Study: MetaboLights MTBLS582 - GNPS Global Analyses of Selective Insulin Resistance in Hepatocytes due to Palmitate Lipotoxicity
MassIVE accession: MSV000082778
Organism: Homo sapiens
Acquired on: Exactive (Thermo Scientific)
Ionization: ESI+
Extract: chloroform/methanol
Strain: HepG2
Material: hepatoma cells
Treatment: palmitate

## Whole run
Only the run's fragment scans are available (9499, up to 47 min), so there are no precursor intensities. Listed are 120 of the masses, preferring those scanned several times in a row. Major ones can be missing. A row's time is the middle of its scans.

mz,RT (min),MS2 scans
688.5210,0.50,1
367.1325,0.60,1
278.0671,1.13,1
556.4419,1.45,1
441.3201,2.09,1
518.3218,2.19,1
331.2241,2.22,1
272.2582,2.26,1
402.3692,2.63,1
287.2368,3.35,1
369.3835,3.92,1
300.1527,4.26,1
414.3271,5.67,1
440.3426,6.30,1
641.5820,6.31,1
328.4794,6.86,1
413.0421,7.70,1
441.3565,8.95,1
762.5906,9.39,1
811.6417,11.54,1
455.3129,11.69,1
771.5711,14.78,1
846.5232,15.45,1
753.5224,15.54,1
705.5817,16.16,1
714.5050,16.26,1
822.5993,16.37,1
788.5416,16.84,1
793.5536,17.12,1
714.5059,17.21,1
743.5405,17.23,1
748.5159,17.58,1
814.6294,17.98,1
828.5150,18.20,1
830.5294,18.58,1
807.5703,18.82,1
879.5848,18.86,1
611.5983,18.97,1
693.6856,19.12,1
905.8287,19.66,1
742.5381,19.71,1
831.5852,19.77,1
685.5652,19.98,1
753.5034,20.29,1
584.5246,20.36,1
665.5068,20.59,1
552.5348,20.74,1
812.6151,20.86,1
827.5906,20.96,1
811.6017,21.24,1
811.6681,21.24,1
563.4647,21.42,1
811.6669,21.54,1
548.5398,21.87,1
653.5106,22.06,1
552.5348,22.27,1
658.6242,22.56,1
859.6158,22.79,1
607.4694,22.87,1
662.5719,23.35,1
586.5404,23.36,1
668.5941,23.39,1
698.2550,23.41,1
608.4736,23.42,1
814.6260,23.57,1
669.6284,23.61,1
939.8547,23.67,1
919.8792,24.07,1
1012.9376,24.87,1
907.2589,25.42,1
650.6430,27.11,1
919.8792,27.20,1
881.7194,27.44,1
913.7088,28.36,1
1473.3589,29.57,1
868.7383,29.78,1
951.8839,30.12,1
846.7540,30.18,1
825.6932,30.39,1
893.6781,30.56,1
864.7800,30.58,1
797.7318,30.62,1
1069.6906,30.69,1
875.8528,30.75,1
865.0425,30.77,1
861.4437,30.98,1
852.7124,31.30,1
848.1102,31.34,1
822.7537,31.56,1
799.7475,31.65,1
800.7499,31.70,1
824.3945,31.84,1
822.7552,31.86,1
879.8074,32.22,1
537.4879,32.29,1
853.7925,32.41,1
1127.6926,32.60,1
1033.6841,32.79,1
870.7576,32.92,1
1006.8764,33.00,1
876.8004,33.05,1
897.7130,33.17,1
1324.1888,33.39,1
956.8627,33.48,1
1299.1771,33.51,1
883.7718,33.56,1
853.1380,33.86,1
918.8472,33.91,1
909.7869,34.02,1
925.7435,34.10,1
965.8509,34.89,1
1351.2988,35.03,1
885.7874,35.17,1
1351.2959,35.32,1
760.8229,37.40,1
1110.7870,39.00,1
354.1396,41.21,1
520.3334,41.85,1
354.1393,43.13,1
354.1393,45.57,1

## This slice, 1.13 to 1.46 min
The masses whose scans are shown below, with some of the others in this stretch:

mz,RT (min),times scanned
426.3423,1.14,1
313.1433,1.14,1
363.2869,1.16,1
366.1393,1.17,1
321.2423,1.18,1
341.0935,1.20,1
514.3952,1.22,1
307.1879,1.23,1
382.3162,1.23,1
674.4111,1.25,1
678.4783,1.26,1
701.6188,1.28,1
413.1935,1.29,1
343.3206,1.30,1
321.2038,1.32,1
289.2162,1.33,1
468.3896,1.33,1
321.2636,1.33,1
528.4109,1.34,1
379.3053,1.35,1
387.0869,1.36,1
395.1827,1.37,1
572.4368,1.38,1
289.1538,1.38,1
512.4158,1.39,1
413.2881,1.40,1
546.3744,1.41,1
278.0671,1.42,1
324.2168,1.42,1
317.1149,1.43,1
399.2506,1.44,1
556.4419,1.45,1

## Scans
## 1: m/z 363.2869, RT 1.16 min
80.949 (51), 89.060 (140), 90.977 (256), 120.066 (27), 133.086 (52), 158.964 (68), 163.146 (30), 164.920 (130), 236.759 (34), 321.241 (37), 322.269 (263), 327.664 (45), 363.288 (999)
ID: Neutral losses: C3H6 to 321.241. Fragments with one fitting formula: 120.066 C4H10NO3+, 89.060 C4H9O2+. Possible markers: 89.060 (polyethylene glycol unit). No formula scored well. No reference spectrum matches.

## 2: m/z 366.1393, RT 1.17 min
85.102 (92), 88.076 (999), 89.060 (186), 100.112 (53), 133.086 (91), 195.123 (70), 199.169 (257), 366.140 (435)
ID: Fragments with one fitting formula: 100.112 C6H14N+, 89.060 C4H9O2+, 88.076 C4H10NO+, 85.102 C6H13+. Possible markers: 89.060 (polyethylene glycol unit). No formula scored well. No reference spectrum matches.

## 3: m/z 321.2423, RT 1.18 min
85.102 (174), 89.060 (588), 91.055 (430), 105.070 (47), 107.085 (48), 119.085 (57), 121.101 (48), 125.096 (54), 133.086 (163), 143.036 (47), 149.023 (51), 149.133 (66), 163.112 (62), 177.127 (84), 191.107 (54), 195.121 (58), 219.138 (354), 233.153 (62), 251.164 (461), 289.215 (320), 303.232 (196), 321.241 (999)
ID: Fragments with one fitting formula: 149.133 C11H17+, 125.096 C8H13O+, 121.101 C9H13+, 105.070 C8H9+, 91.055 C7H7+, 89.060 C4H9O2+, 85.102 C6H13+. Possible markers: 91.055 (benzyl or tropylium), 89.060 (polyethylene glycol unit). No formula scored well. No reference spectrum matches.

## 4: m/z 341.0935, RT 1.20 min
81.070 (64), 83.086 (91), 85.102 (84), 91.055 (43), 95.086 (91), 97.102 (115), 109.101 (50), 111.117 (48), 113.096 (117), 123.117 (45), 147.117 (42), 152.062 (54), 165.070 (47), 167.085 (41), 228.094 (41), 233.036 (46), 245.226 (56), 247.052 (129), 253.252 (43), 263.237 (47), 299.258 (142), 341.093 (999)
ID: Fragments with one fitting formula: 123.117 C9H15+, 113.096 C7H13O+, 111.117 C8H15+, 109.101 C8H13+, 97.102 C7H13+, 95.086 C7H11+, 91.055 C7H7+, 85.102 C6H13+, 83.086 C6H11+, 81.070 C6H9+. Possible markers: 91.055 (benzyl or tropylium). No formula scored well. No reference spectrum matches.

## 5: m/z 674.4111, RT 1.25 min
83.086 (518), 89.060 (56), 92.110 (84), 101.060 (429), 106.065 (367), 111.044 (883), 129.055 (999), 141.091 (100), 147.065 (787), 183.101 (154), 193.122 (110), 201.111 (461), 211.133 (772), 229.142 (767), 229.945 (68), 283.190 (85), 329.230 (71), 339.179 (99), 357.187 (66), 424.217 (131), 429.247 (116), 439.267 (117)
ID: Tentative composition C34H60NO12+. Estimated probability 0.73.
Fragment ions:
- m/z 357.187 C25H25O2+
- m/z 211.133 C12H19O3+
- m/z 193.122 C12H17O2+
- m/z 183.101 C10H15O3+
- m/z 147.065 C6H11O4+
- m/z 141.091 C8H13O2+
- m/z 129.055 C6H9O3+
- m/z 111.044 C6H7O2+
- m/z 101.060 C5H9O2+
- m/z 89.060 C4H9O2+
- m/z 83.086 C6H11+

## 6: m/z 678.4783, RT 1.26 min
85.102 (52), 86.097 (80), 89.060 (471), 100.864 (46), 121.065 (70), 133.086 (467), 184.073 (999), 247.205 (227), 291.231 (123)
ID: Fragments with one fitting formula: 133.086 C6H13O3+, 121.065 C8H9O+, 89.060 C4H9O2+, 86.097 C5H12N+, 85.102 C6H13+. Possible markers: 133.086 (polyethylene glycol unit), 89.060 (polyethylene glycol unit). No formula scored well. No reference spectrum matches.

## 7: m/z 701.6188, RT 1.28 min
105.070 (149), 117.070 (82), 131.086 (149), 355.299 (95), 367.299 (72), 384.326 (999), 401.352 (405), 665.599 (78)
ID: Tentative composition C44H81N2O4+. Estimated probability 0.67.
Candidates for C44H80N2O4 [M+H]+, with the chance of each:
- 33% CCCCCCC(O)CCCCCCCCCCC(=O)NCc1cccc(CNC(=O)CCCCCCCCCCC(O)CCCCCC)c1
- 67% other
Fragment ions:
- m/z 665.599 C44H77N2O2+ loss of 2 H2O
- m/z 131.086 C10H11+
- m/z 117.070 C9H9+
- m/z 105.070 C8H9+

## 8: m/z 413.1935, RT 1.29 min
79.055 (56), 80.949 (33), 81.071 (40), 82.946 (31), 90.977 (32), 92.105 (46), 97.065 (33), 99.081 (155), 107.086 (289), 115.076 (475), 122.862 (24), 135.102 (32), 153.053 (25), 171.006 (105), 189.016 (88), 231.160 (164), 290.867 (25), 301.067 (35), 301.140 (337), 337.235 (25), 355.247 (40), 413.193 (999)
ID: Fragments with one fitting formula: 135.102 C6H15O3+, 115.076 C6H11O2+, 107.086 C8H11+, 99.081 C6H11O+, 97.065 C6H9O+, 81.071 C6H9+, 79.055 C6H7+. No formula scored well. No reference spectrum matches.

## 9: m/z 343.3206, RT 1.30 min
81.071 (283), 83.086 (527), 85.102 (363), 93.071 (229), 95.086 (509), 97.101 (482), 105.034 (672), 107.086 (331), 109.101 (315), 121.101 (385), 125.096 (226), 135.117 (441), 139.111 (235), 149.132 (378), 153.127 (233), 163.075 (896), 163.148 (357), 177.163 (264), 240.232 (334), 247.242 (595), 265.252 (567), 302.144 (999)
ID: Likely formula C21H42O3 ([M+H]+, ion C21H43O3+). Estimated probability 0.98. Likely class: Fatty Acyls.
Fragment ions:
- m/z 247.242 C18H31+
- m/z 177.163 C13H21+
- m/z 163.148 C12H19+
- m/z 153.127 C10H17O+
- m/z 149.132 C11H17+
- m/z 139.111 C9H15O+
- m/z 135.117 C10H15+
- m/z 125.096 C8H13O+
- m/z 121.101 C9H13+
- m/z 109.101 C8H13+
- m/z 107.086 C8H11+
- m/z 97.101 C7H13+
- m/z 95.086 C7H11+
- m/z 93.071 C7H9+
- m/z 85.102 C6H13+
- m/z 83.086 C6H11+
- m/z 81.071 C6H9+

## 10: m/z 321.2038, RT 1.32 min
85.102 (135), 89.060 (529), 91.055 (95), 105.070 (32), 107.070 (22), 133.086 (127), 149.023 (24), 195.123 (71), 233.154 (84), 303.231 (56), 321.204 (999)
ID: Fragments with one fitting formula: 133.086 C6H13O3+, 105.070 C8H9+, 91.055 C7H7+, 89.060 C4H9O2+, 85.102 C6H13+. Possible markers: 133.086 (polyethylene glycol unit), 91.055 (benzyl or tropylium), 89.060 (polyethylene glycol unit). No formula scored well. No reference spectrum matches.

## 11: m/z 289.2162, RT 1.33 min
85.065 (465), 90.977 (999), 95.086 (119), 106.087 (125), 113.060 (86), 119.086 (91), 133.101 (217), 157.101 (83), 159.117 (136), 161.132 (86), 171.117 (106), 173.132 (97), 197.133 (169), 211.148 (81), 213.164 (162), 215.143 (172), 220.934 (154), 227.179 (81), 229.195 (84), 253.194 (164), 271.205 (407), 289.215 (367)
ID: Tentative composition C19H29O2+. This spectrum alone may not be enough to confirm it.

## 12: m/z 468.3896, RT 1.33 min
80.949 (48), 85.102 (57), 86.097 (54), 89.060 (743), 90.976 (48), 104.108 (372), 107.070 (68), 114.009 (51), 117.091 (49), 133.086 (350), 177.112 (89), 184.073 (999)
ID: Fragments with one fitting formula: 107.070 C4H11O3+, 104.108 C5H14NO+, 89.060 C4H9O2+, 86.097 C5H12N+. Possible markers: 104.108 (choline), 89.060 (polyethylene glycol unit). No formula scored well. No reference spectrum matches.

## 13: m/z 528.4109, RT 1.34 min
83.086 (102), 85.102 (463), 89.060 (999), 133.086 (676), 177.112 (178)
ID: Tentatively CCCCCCCCCCOCCOCCOCCOCCOCCOCCOCCOCCO or a related isomer (C26H54O9, [M+NH4]+). Estimated probability 0.52. Likely class: Organooxygen compounds.
Candidates for C26H54O9 [M+NH4]+, with the chance of each:
- 47% CCCCCCCCCCOCCOCCOCCOCCOCCOCCOCCOCCO
- 8% CC(C)CCCCCCCOCCOCCOCCOCCOCCOCCOCCOCCO
- 4% CCCCCC(CCC)COCCOCCOCCOCCOCCOCCOCCOCCO
- 41% other
Fragment ions:
- m/z 177.112 C8H17O4+
- m/z 133.086 C6H13O3+
- m/z 89.060 C4H9O2+
- m/z 85.102 C6H13+
- m/z 83.086 C6H11+

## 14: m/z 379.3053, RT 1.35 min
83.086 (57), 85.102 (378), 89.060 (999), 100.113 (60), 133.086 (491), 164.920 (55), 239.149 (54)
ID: Tentatively 2-[2-[2-[2-(2-decoxyethoxy)ethoxy]ethoxy]ethoxy]ethanol, CCCCCCCCCCOCCOCCOCCOCCOCCO or a related isomer (C20H42O6, [M+H]+). Estimated probability 0.51. Likely class: Organooxygen compounds.
Candidates for C20H42O6 [M+H]+, with the chance of each:
- 37% 2-[2-[2-[2-(2-decoxyethoxy)ethoxy]ethoxy]ethoxy]ethanol, CCCCCCCCCCOCCOCCOCCOCCOCCO
- 6% CCCCCCC(C)CCOCCOCCOCCOCCOCCO
- 57% other
Fragment ions:
- m/z 133.086 C6H13O3+
- m/z 89.060 C4H9O2+
- m/z 85.102 C6H13+
- m/z 83.086 C6H11+

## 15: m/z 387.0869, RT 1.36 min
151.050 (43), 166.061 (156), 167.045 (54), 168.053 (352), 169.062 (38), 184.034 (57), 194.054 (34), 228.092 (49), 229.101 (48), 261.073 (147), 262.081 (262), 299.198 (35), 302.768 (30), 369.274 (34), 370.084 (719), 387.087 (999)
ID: Fragments with one fitting formula: 169.062 C7H9N2O3+, 167.045 C7H7N2O3+. No formula scored well. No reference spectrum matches.

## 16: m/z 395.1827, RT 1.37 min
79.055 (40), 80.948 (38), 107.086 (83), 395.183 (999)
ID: Tentative composition C22H28NaO5+. This scan alone may not settle the call. Estimated probability 0.70.
Candidates for C22H28O5 [M+Na]+, with the chance of each:
- 19% Prednylidene, C=C1CC2C3CCC4=CC(=O)C=CC4(C)C3C(O)CC2(C)C1(O)C(=O)CO
- 81% other
Fragment ions:
- m/z 395.183 C22H28NaO5+ (precursor)
- m/z 107.086 C8H11+
- m/z 79.055 C6H7+

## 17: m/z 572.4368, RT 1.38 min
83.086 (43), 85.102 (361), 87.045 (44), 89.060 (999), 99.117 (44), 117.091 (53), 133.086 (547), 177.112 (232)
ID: Tentatively CCCCCCCCCCOCCOCCOCCOCCOCCOCCOCCOCCOCCO or a related isomer (C28H58O10, [M+NH4]+). Estimated probability 0.52. Likely class: Organooxygen compounds.
Candidates for C28H58O10 [M+NH4]+, with the chance of each:
- 32% CCCCCCCCCCOCCOCCOCCOCCOCCOCCOCCOCCOCCO
- 4% CC(C)CCCCCCCOCCOCCOCCOCCOCCOCCOCCOCCOCCO
- 64% other
Fragment ions:
- m/z 177.112 C8H17O4+
- m/z 133.086 C6H13O3+
- m/z 117.091 C6H13O2+
- m/z 99.117 C7H15+
- m/z 89.060 C4H9O2+
- m/z 87.045 C4H7O2+
- m/z 85.102 C6H13+
- m/z 83.086 C6H11+

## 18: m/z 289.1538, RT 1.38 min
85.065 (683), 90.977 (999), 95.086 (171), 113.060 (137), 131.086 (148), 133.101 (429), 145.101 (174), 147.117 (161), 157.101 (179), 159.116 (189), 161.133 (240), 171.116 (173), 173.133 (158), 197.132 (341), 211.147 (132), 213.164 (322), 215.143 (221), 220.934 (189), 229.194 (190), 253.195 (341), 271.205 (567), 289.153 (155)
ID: Tentative composition C12H27NaO4P+. This spectrum alone may not be enough to confirm it. Some main peaks are unassigned, so the spectrum may be mixed.

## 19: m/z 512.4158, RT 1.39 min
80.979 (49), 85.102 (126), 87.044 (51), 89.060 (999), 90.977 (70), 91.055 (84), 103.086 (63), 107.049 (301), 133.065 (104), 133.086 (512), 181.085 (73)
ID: Fragments with one fitting formula: 133.086 C6H13O3+, 107.049 C7H7O+, 91.055 C7H7+, 89.060 C4H9O2+, 87.044 C4H7O2+, 85.102 C6H13+. Possible markers: 133.086 (polyethylene glycol unit), 89.060 (polyethylene glycol unit). No formula scored well. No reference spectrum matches.

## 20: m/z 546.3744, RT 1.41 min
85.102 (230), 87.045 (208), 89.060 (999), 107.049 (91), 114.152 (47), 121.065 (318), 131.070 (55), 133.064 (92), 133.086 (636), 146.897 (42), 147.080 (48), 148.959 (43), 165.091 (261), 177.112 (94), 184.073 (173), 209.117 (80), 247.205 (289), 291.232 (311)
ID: Fragments with one fitting formula: 131.070 C6H11O3+, 121.065 C8H9O+, 107.049 C7H7O+, 89.060 C4H9O2+, 87.045 C4H7O2+, 85.102 C6H13+. Possible markers: 89.060 (polyethylene glycol unit). No formula scored well. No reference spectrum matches.

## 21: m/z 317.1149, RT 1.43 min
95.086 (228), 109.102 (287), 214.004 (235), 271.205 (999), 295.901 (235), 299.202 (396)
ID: Tentative composition C16H22KO4+.

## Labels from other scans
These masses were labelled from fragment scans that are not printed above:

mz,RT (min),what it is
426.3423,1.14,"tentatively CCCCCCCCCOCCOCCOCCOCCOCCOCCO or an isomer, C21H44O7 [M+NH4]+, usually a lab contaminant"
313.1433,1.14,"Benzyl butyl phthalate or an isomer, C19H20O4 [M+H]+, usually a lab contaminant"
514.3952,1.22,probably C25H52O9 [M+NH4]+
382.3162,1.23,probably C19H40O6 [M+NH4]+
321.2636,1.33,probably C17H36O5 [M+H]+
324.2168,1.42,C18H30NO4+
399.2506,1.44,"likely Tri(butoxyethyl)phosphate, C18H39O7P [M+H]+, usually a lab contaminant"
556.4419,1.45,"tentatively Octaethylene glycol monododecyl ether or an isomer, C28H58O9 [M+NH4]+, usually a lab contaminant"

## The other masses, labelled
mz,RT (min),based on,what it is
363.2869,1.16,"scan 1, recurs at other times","unlabelled (perhaps background, or a peak's tail)"
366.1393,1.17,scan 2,unlabelled
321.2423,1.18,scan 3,unlabelled
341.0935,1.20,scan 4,unlabelled
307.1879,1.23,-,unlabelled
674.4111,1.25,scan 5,tentatively C34H60NO12+
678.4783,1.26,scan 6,unlabelled
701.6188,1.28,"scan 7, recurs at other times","tentatively C44H81N2O4+ (perhaps background, or a peak's tail)"
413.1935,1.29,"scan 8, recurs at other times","unlabelled (perhaps background, or a peak's tail)"
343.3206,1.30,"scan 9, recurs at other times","probably C21H42O3 [M+H]+ (perhaps background, or a peak's tail)"
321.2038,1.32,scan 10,unlabelled
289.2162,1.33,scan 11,tentatively C19H29O2+
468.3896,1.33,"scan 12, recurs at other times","unlabelled (perhaps background, or a peak's tail)"
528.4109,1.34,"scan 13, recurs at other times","tentatively CCCCCCCCCCOCCOCCOCCOCCOCCOCCOCCOCCO or an isomer, C26H54O9 [M+NH4]+, usually a lab contaminant (perhaps background, or a peak's tail)"
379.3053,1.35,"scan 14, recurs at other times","tentatively 2-[2-[2-[2-(2-decoxyethoxy)ethoxy]ethoxy]ethoxy]ethanol or an isomer, C20H42O6 [M+H]+, usually a lab contaminant (perhaps background, or a peak's tail)"
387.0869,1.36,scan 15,unlabelled
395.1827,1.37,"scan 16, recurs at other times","tentatively C22H28NaO5+ (perhaps background, or a peak's tail)"
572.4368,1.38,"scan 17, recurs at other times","tentatively CCCCCCCCCCOCCOCCOCCOCCOCCOCCOCCOCCOCCO or an isomer, C28H58O10 [M+NH4]+, usually a lab contaminant (perhaps background, or a peak's tail)"
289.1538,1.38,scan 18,tentatively C12H27NaO4P+ (the spectrum may be mixed)
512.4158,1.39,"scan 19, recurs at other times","unlabelled (perhaps background, or a peak's tail)"
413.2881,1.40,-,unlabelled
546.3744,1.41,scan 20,unlabelled
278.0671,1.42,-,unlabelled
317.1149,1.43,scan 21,tentatively C16H22KO4+